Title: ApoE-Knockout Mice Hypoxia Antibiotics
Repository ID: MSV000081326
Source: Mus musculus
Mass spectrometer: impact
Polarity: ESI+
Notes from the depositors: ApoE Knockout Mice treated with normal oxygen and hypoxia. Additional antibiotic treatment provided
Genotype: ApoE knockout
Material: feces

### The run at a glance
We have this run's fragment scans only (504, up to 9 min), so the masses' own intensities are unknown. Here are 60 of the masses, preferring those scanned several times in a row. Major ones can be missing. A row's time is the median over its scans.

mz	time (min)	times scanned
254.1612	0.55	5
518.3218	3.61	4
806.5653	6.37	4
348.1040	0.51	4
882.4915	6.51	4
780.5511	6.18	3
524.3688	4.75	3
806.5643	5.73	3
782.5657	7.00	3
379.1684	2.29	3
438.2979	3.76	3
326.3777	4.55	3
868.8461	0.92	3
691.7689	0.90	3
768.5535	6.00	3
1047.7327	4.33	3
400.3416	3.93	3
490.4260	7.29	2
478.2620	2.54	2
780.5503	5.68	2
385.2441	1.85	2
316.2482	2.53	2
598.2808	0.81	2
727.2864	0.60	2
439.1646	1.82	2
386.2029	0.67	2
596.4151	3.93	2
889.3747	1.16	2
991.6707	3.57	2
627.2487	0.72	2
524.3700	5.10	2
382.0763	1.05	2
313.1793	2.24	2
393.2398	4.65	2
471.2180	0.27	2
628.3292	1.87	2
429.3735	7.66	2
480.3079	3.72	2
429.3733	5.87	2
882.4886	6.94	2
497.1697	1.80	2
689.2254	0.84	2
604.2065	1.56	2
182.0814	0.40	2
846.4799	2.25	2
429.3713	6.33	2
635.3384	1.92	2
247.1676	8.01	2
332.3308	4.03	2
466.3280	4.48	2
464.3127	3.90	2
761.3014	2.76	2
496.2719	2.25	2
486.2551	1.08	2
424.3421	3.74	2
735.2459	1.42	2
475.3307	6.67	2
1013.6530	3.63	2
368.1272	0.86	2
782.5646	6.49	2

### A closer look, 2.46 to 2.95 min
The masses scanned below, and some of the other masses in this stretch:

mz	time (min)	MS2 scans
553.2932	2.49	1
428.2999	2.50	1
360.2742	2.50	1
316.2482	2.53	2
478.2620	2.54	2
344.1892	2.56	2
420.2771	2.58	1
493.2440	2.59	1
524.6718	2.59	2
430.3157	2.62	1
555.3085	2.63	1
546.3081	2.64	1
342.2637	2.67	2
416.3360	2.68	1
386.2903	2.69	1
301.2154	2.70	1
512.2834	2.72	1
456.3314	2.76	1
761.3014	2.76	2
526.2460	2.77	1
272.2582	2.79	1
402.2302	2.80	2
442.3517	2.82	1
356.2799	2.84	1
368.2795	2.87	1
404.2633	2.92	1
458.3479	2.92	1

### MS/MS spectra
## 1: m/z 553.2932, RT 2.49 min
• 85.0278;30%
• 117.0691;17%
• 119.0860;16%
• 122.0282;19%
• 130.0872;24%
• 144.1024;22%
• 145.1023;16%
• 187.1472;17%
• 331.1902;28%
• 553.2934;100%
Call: Small ions: 145.1023 C11H13+, 130.0872 C6H12NO2+, 119.0860 C9H11+.

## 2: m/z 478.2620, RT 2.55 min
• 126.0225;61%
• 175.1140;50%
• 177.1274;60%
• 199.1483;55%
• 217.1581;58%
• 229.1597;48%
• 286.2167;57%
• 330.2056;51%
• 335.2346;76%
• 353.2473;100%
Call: C26H40NO5S+; most likely C26H39NO5S as [M+H]+. No structure assigned.
Ranked candidates: CC(CCC(=O)NCCS(=O)(=O)O)C1CCC2C3C=CC4=CC(=O)CCC4(C)C3CCC12C as [M+H]+ (in silico): 0.17; CC(CCC(=O)NCCS(=O)(=O)O)C1CCC2C3C(O)CC4=CC(=O)CCC4(C)C3CCC12C as [M+H-H2O]+: 0.06; not listed: 0.77
Peak formulas, by exact mass: 126.0225 C2H8NO3S+; 177.1274 C12H17O+; 199.1483 C15H19+; 217.1581 C15H21O+; 229.1597 C16H21O+; 286.2167 C19H28NO+; 330.2056 C20H28NO3+; 353.2473 C24H33O2+

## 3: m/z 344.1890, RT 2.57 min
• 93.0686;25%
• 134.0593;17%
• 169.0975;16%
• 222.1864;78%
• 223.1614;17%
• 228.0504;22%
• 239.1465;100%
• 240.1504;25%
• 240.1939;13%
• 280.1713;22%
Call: Tentative composition C17H30NO4S+.
Peak formulas, by exact mass: 134.0593 C8H8NO+; 222.1864 C14H24NO+; 239.1465 C14H23OS+

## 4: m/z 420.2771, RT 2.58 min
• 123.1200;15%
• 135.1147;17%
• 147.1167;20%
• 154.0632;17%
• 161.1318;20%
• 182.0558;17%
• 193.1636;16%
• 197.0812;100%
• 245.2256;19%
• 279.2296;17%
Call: Small ions: 147.1167 C11H15+.

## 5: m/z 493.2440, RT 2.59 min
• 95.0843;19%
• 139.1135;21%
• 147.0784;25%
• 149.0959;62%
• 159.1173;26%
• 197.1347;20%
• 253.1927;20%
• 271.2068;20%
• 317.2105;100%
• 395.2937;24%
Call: Tentative composition C26H37O9+.
Ranked candidates for C26H36O9 [M+H]+: 5,6-Epoxy-retinoyl-glucuronide, CC(C=CC12OC1(C)CCCC2(C)C)=CC=CC(C)=CC(=O)OC1OC(C(=O)O)C(O)C(O)C1O: 0.15; not listed: 0.85
Peak formulas, by exact mass: 149.0959 C10H13O+; 159.1173 C12H15+; 271.2068 C19H27O+; 317.2105 C20H29O3+

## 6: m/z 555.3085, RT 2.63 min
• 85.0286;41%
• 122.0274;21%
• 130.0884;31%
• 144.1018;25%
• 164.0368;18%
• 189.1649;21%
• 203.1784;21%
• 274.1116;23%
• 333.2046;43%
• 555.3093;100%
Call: Tentative composition C28H47N2O7S+. This scan alone may not settle the call.
Peak formulas, by exact mass: 85.0286 C4H5O2+; 122.0274 C3H8NO2S+; 144.1018 C7H14NO2+; 189.1649 C14H21+; 203.1784 C15H23+; 274.1116 C12H20NO4S+; 555.3093 C28H47N2O7S+ precursor

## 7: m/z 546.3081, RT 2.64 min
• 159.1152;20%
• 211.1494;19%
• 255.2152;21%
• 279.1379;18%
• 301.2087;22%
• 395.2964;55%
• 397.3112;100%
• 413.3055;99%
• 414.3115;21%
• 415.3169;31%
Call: Tentative composition C27H48NO8S+. This ion alone may not settle the call.
Peak formulas, by exact mass: 211.1494 C16H19+; 255.2152 C16H31S+; 279.1379 C19H19O2+; 395.2964 C24H43O2S+; 397.3112 C24H45O2S+

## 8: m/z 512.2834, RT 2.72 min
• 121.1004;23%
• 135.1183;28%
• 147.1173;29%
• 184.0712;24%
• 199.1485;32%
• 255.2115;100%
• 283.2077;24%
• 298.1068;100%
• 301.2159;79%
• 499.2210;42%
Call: Tentative composition C26H42NO9+. This scan alone may not settle the call.
Peak formulas, by exact mass: 121.1004 C9H13+; 147.1173 C11H15+; 199.1485 C15H19+; 255.2115 C19H27+; 283.2077 C20H27O+; 298.1068 C14H18O7+•; 301.2159 C20H29O2+

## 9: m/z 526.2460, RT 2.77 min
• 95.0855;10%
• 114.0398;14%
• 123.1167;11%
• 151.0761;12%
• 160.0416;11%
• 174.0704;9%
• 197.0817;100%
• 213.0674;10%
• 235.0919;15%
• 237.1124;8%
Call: Small ions: 123.1167 C9H15+, 95.0855 C7H11+.

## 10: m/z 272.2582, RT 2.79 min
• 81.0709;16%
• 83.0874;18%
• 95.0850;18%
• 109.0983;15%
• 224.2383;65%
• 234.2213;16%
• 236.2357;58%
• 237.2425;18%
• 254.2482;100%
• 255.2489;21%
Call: Ion formula C16H34NO2+; adduct and structure open.

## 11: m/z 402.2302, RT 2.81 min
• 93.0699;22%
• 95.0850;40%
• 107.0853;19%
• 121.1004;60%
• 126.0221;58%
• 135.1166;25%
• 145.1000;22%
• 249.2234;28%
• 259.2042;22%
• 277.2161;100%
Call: Tentatively the lipid FA 18:3;O amide of taurine (C20H35NO5S, [M+H]+).
Peak formulas, by exact mass: 93.0699 C7H9+; 95.0850 C7H11+; 107.0853 C8H11+; 121.1004 C9H13+; 126.0221 C2H8NO3S+; 135.1166 C10H15+; 249.2234 C17H29O+; 259.2042 C18H27O+; 277.2161 C18H29O2+

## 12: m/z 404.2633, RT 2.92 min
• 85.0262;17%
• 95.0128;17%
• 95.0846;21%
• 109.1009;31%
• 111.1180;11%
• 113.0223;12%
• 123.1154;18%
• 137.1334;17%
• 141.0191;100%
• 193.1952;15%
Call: C20H38NO7+; most likely C20H34O7 as [M+NH4]+. No structure assigned. This scan alone may not settle the call.
Ranked candidates for C20H34O7 [M+NH4]+: CCCCCCCCCCCCCC(=O)OCC(O)C1OC(=O)C(O)=C1O: 0.29; CCCCCCCCCCCCOC1=C(O)C(C(O)COC(C)=O)OC1=O: 0.04; not listed: 0.67
Peak formulas, by exact mass: 95.0128 C5H3O2+; 95.0846 C7H11+; 109.1009 C8H13+; 111.1180 C8H15+; 137.1334 C10H17+; 141.0191 C6H5O4+; 193.1952 C14H25+

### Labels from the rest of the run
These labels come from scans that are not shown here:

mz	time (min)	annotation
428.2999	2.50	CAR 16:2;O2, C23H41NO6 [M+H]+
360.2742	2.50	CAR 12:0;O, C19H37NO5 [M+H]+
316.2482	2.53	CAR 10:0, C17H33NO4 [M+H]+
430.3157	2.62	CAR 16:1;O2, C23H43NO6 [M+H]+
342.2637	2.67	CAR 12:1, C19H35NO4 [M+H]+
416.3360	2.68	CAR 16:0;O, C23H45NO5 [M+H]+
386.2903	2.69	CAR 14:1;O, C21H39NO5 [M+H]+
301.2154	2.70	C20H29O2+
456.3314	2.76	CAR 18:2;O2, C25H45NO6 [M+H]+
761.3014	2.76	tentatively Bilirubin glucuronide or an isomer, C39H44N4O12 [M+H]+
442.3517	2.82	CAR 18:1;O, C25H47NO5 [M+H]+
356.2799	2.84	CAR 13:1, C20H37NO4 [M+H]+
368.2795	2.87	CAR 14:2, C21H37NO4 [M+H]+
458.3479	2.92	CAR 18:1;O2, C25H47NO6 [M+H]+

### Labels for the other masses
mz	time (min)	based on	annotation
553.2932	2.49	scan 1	not assigned
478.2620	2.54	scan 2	probably C26H39NO5S [M+H]+
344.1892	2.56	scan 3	tentatively C17H30NO4S+
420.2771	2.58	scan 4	not assigned
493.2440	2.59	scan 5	tentatively C26H37O9+
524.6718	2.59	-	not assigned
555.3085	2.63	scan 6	tentatively C28H47N2O7S+
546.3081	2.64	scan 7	tentatively C27H48NO8S+
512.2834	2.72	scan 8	tentatively C26H42NO9+
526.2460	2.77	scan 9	not assigned
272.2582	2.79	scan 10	probably C16H34NO2+
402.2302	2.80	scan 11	tentatively FA 18:3;O amide of taurine, C20H35NO5S [M+H]+
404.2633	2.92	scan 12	probably C20H34O7 [M+NH4]+